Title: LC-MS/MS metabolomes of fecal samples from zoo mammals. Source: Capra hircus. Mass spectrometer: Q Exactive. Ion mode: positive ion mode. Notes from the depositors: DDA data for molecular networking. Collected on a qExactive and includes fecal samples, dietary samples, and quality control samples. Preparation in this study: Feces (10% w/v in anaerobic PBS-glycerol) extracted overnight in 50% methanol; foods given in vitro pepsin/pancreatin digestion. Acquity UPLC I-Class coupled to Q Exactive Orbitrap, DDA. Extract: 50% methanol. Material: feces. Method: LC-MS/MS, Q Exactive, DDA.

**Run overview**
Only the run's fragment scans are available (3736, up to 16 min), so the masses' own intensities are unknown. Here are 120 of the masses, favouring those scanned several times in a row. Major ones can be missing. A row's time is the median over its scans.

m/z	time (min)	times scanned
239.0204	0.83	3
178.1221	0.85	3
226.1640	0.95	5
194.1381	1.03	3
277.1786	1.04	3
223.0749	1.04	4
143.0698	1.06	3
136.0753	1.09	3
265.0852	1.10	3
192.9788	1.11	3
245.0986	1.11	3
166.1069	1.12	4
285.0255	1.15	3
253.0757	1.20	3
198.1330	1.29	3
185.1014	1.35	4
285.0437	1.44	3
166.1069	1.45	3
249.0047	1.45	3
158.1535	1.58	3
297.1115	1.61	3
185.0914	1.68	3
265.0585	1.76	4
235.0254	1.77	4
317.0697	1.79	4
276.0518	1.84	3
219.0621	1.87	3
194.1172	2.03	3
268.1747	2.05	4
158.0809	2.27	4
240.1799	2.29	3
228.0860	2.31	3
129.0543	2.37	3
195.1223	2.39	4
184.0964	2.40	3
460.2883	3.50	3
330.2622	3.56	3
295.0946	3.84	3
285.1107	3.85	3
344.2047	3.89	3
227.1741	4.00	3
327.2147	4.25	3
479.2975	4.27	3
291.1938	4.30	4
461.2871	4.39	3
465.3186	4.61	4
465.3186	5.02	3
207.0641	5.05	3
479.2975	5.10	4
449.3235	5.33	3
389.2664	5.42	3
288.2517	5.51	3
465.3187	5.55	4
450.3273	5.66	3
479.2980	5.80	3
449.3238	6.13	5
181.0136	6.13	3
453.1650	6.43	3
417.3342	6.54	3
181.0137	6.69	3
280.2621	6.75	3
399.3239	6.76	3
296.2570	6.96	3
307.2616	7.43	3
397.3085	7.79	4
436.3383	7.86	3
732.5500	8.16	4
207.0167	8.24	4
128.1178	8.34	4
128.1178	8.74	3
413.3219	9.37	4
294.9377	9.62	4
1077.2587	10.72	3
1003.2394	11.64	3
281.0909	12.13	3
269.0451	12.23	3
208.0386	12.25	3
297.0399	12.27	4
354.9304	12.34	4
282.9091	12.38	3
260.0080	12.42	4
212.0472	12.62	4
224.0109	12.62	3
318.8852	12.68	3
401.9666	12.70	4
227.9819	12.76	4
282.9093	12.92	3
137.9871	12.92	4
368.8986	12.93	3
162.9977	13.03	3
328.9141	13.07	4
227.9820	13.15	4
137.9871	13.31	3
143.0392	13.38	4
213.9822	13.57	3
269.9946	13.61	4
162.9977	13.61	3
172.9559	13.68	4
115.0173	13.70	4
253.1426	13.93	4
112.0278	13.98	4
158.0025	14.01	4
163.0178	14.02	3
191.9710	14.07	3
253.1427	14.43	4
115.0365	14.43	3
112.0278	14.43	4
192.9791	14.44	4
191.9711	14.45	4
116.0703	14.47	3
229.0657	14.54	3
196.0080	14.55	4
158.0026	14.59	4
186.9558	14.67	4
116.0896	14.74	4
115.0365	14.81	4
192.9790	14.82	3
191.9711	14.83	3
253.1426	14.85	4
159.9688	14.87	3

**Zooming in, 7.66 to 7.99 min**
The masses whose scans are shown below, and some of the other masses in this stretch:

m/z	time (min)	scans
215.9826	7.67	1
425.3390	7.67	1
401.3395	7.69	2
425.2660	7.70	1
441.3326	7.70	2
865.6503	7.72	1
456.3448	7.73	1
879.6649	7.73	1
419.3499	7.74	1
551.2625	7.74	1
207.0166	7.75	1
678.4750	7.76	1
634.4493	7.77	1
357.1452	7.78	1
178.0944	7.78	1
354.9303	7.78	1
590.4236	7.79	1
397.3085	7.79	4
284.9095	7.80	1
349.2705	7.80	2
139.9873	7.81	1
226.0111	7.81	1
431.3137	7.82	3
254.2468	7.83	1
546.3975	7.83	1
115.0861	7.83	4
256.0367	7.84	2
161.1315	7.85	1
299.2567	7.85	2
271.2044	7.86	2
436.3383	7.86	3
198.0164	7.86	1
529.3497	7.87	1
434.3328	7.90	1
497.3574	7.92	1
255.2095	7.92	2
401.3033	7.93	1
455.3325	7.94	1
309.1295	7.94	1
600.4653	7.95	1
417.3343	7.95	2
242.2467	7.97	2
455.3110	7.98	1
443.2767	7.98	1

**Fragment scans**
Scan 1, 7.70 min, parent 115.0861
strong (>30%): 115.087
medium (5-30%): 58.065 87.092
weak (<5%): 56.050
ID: [M+H]+ of C5H10N2O; best candidate, uncertain: 1,3-Dimethyl-2-imidazolidinone, CN1CCN(C)C1=O.
Peak formulas, by exact mass: 115.087 precursor; 87.092 C4H11N2+; 58.065 C3H8N+; 56.050 C3H6N+
Structure candidates for C5H10N2O [M+H]+, most likely first: 1,3-Dimethyl-2-imidazolidinone, CN1CCN(C)C1=O 0.68; 1-methylpiperazin-2-one, CN1CCNCC1=O 0.07; something else 0.25

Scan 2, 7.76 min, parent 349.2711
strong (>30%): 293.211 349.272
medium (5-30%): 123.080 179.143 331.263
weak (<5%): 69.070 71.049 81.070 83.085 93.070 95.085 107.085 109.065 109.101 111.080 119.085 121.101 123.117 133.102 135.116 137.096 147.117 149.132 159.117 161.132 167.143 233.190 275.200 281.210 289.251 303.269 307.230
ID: Ion formula C22H37O3+; adduct and structure open.
Peak formulas, by exact mass: 349.272 precursor; 331.263 C22H35O2+; 303.269 C21H35O+; 293.211 C18H29O3+; 289.251 C20H33O+; 275.200 C18H27O2+; 179.143 C12H19O+; 167.143 C11H19O+; 161.132 C12H17+; 159.117 C12H15+; 149.132 C11H17+; 147.117 C11H15+; 137.096 C9H13O+; 133.102 C10H13+; 123.080 C8H11O+; 121.101 C9H13+; 119.085 C9H11+; 109.101 C8H13+; 107.085 C8H11+; 95.085 C7H11+; 83.085 C6H11+; 81.070 C6H9+; 71.049 C4H7O+; 69.070 C5H9+

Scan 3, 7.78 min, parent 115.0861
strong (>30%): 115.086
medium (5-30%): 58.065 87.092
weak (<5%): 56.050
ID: Ion C5H11N2O+, likely [M+H]+ of C5H10N2O; structure open.
Peak formulas, by exact mass: 115.086 precursor; 87.092 C4H11N2+; 58.065 C3H8N+; 56.050 C3H6N+
Structure candidates for C5H10N2O [M+H]+, most likely first: 1,3-Dimethyl-2-imidazolidinone, CN1CCN(C)C1=O 0.34; 1-methylpiperazin-2-one, CN1CCNCC1=O 0.07; something else 0.59

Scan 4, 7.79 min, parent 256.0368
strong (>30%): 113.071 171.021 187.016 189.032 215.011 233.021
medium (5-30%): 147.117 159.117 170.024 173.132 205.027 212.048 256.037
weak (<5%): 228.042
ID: Precursor loses CO2 to 212.048. Fragments with one fitting formula: 113.071 C5H9N2O+.

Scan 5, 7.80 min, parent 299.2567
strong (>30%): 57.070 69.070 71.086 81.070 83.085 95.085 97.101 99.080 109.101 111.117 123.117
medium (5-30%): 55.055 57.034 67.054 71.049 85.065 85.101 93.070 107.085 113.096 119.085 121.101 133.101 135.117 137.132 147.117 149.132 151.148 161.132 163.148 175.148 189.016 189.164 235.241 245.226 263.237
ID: Ion formula C18H35O3+; adduct and structure open.
Peak formulas, by exact mass: 263.237 C18H31O+; 245.226 C18H29+; 235.241 C17H31+; 163.148 C12H19+; 161.132 C12H17+; 151.148 C11H19+; 149.132 C11H17+; 147.117 C11H15+; 137.132 C10H17+; 135.117 C10H15+; 133.101 C10H13+; 123.117 C9H15+; 121.101 C9H13+; 119.085 C9H11+; 113.096 C7H13O+; 111.117 C8H15+; 109.101 C8H13+; 107.085 C8H11+; 99.080 C6H11O+; 97.101 C7H13+; 95.085 C7H11+; 93.070 C7H9+; 85.101 C6H13+; 85.065 C5H9O+; 83.085 C6H11+; 81.070 C6H9+; 71.086 C5H11+; 71.049 C4H7O+; 69.070 C5H9+; 67.054 C5H7+; 57.070 C4H9+; 57.034 C3H5O+; 55.055 C4H7+

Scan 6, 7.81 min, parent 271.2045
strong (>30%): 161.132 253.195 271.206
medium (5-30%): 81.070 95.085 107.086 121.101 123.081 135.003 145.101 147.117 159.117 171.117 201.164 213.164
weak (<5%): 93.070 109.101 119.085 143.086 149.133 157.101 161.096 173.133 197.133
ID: Ion formula C19H27O+; adduct and structure open. Likely class: Steroids and steroid derivatives.
Peak formulas, by exact mass: 271.206 precursor; 253.195 C19H25+; 213.164 C16H21+; 201.164 C15H21+; 173.133 C13H17+; 171.117 C13H15+; 161.132 C12H17+; 159.117 C12H15+; 157.101 C12H13+; 149.133 C11H17+; 147.117 C11H15+; 145.101 C11H13+; 123.081 C8H11O+; 121.101 C9H13+; 119.085 C9H11+; 107.086 C8H11+; 95.085 C7H11+; 81.070 C6H9+

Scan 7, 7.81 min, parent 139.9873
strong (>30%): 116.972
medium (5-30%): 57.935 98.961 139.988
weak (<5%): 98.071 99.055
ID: Likely inorganic or metal-containing ion. A better scan would help confirm this.

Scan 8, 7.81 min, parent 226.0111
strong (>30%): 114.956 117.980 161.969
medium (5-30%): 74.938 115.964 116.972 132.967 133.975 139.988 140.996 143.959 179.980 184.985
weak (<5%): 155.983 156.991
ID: Likely inorganic or metal-containing ion.

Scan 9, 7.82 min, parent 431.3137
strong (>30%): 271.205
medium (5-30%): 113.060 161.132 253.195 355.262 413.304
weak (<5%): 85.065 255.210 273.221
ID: Ion formula C27H43O4+; adduct and structure open. Likely class: Steroids and steroid derivatives.
Peak formulas, by exact mass: 413.304 C27H41O3+; 355.262 C24H35O2+; 273.221 C19H29O+; 271.205 C19H27O+; 255.210 C19H27+; 253.195 C19H25+; 161.132 C12H17+; 113.060 C6H9O2+; 85.065 C5H9O+

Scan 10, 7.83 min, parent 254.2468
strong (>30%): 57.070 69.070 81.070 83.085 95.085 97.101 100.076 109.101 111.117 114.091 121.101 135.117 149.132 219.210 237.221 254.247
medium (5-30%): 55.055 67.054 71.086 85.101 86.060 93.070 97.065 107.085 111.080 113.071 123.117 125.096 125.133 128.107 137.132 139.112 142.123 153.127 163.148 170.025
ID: Ion C16H32NO+, likely [M+H]+ of C16H31NO; structure open. Likely class: Fatty Acyls.
Peak formulas, by exact mass: 254.247 precursor; 237.221 C16H29O+; 219.210 C16H27+; 153.127 C10H17O+; 142.123 C8H16NO+; 139.112 C9H15O+; 137.132 C10H17+; 135.117 C10H15+; 128.107 C7H14NO+; 125.133 C9H17+; 125.096 C8H13O+; 123.117 C9H15+; 121.101 C9H13+; 114.091 C6H12NO+; 111.117 C8H15+; 111.080 C7H11O+; 109.101 C8H13+; 107.085 C8H11+; 100.076 C5H10NO+; 97.101 C7H13+; 97.065 C6H9O+; 95.085 C7H11+; 93.070 C7H9+; 86.060 C4H8NO+; 85.101 C6H13+; 83.085 C6H11+; 81.070 C6H9+; 71.086 C5H11+; 69.070 C5H9+; 67.054 C5H7+; 57.070 C4H9+; 55.055 C4H7+

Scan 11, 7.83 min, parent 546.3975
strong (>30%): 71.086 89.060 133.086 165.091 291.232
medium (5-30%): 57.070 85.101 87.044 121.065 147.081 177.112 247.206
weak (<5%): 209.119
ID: Ion C29H56NO8+, likely [M+NH4]+ of C29H52O8; structure open. Likely class: Phenol ethers.
Peak formulas, by exact mass: 291.232 C19H31O2+; 247.206 C17H27O+; 165.091 C10H13O2+; 147.081 C10H11O+; 121.065 C8H9O+; 87.044 C4H7O2+; 85.101 C6H13+; 71.086 C5H11+; 57.070 C4H9+
Structure candidates for C29H52O8 [M+NH4]+, most likely first: CCCCCCCCCc1ccc(OCCOCCOCCOCCOCCOCCOCCO)cc1 0.49; CCCCCCC(C)(C)c1ccc(OCCOCCOCCOCCOCCOCCOCCO)cc1 0.06; CCC(C)CCC(CC)c1ccc(OCCOCCOCCOCCOCCOCCOCCO)cc1 0.05; CC(C)CCCCCCc1ccc(OCCOCCOCCOCCOCCOCCOCCO)cc1 0.03; something else 0.37

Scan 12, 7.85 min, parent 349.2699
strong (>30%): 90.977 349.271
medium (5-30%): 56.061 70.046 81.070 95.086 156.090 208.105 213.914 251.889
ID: Fragments with one fitting formula: 95.086 C7H11+, 81.070 C6H9+.

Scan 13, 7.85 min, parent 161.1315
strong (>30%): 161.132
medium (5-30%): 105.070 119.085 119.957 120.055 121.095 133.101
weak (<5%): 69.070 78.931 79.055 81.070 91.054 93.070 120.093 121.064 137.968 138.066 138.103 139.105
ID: Ion formula C12H17+; adduct and structure open.
Peak formulas, by exact mass: 161.132 precursor; 133.101 C10H13+; 119.085 C9H11+; 105.070 C8H9+; 93.070 C7H9+; 91.054 C7H7+; 81.070 C6H9+

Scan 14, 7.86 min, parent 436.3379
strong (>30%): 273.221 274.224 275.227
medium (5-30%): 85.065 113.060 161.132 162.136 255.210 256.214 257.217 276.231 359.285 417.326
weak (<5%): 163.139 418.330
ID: Fragments with one fitting formula: 161.132 C12H17+, 113.060 C6H9O2+, 85.065 C5H9O+.

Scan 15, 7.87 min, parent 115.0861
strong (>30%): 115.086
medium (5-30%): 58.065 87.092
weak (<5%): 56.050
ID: [M+H]+ of C5H10N2O; best candidate, uncertain: 1,3-Dimethyl-2-imidazolidinone, CN1CCN(C)C1=O.
Peak formulas, by exact mass: 115.086 precursor; 87.092 C4H11N2+; 58.065 C3H8N+; 56.050 C3H6N+
Structure candidates for C5H10N2O [M+H]+, most likely first: 1,3-Dimethyl-2-imidazolidinone, CN1CCN(C)C1=O 0.68; 1-methylpiperazin-2-one, CN1CCNCC1=O 0.07; something else 0.25

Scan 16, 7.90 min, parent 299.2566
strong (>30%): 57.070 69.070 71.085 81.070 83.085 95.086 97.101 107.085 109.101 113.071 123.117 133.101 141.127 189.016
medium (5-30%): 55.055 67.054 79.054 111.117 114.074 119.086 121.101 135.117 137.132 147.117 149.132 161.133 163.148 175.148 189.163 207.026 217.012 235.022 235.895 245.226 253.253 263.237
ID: Ion formula C18H35O3+; adduct and structure open. Likely class: Fatty Acyls.
Peak formulas, by exact mass: 263.237 C18H31O+; 253.253 C17H33O+; 245.226 C18H29+; 163.148 C12H19+; 161.133 C12H17+; 149.132 C11H17+; 147.117 C11H15+; 141.127 C9H17O+; 137.132 C10H17+; 135.117 C10H15+; 133.101 C10H13+; 123.117 C9H15+; 121.101 C9H13+; 119.086 C9H11+; 111.117 C8H15+; 109.101 C8H13+; 107.085 C8H11+; 97.101 C7H13+; 95.086 C7H11+; 83.085 C6H11+; 81.070 C6H9+; 79.054 C6H7+; 71.085 C5H11+; 69.070 C5H9+; 67.054 C5H7+; 57.070 C4H9+; 55.055 C4H7+

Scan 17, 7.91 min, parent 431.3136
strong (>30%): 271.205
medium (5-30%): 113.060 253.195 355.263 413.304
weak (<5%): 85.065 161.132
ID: Ion formula C27H43O4+; adduct and structure open. Likely class: Steroids and steroid derivatives.
Peak formulas, by exact mass: 413.304 C27H41O3+; 355.263 C24H35O2+; 271.205 C19H27O+; 253.195 C19H25+; 113.060 C6H9O2+; 85.065 C5H9O+

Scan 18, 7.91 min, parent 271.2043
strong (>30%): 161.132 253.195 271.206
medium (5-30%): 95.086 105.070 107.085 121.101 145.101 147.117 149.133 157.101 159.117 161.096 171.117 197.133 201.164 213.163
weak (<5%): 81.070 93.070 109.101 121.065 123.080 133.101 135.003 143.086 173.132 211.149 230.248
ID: Ion formula C19H27O+; adduct and structure open. Likely class: Steroids and steroid derivatives.
Peak formulas, by exact mass: 271.206 precursor; 253.195 C19H25+; 213.163 C16H21+; 211.149 C16H19+; 201.164 C15H21+; 197.133 C15H17+; 173.132 C13H17+; 171.117 C13H15+; 161.132 C12H17+; 161.096 C11H13O+; 159.117 C12H15+; 157.101 C12H13+; 149.133 C11H17+; 147.117 C11H15+; 145.101 C11H13+; 143.086 C11H11+; 133.101 C10H13+; 123.080 C8H11O+; 121.101 C9H13+; 109.101 C8H13+; 107.085 C8H11+; 105.070 C8H9+; 95.086 C7H11+; 93.070 C7H9+; 81.070 C6H9+

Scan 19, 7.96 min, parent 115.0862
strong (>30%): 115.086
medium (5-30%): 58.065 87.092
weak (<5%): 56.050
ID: Ion C5H11N2O+, likely [M+H]+ of C5H10N2O; structure open.
Peak formulas, by exact mass: 115.086 precursor; 87.092 C4H11N2+; 58.065 C3H8N+; 56.050 C3H6N+
Structure candidates for C5H10N2O [M+H]+, most likely first: 1,3-Dimethyl-2-imidazolidinone, CN1CCN(C)C1=O 0.34; 1-methylpiperazin-2-one, CN1CCNCC1=O 0.07; something else 0.59

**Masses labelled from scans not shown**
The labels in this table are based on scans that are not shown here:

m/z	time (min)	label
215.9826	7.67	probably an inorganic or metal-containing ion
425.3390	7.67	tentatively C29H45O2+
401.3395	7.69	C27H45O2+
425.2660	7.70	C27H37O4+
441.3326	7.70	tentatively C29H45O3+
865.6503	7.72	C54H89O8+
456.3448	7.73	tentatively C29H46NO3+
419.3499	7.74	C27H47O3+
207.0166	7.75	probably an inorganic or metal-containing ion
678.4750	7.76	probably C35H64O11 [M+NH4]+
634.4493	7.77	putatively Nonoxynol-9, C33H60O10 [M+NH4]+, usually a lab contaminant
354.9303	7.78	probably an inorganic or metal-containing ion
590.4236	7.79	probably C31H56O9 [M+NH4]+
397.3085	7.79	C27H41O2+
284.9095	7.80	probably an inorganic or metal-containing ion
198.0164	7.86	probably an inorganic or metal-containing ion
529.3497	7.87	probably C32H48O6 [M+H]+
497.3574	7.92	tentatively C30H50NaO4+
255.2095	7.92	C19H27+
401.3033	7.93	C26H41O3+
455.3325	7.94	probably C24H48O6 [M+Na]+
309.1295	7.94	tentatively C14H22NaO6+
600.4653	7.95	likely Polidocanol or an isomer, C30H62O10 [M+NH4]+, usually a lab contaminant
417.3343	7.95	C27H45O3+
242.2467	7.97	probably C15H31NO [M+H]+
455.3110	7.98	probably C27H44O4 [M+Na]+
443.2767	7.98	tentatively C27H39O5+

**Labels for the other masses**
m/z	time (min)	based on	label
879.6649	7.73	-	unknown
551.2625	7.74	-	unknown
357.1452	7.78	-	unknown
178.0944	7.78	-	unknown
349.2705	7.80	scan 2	C22H37O3+
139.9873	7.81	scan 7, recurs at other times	probably an inorganic or metal-containing ion (perhaps background, or a peak's tail)
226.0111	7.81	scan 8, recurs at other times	probably an inorganic or metal-containing ion (perhaps background, or a peak's tail)
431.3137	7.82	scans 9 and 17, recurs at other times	C27H43O4+ (perhaps background, or a peak's tail)
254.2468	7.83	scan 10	probably C16H31NO [M+H]+
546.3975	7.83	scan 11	probably C29H52O8 [M+NH4]+
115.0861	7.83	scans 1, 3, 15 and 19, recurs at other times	tentatively 1,3-Dimethyl-2-imidazolidinone, C5H10N2O [M+H]+ (perhaps background, or a peak's tail)
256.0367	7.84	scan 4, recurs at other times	unknown (perhaps background, or a peak's tail)
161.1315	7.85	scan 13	C12H17+
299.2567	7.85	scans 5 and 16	C18H35O3+
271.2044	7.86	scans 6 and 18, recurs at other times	C19H27O+ (perhaps background, or a peak's tail)
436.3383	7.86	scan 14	unknown
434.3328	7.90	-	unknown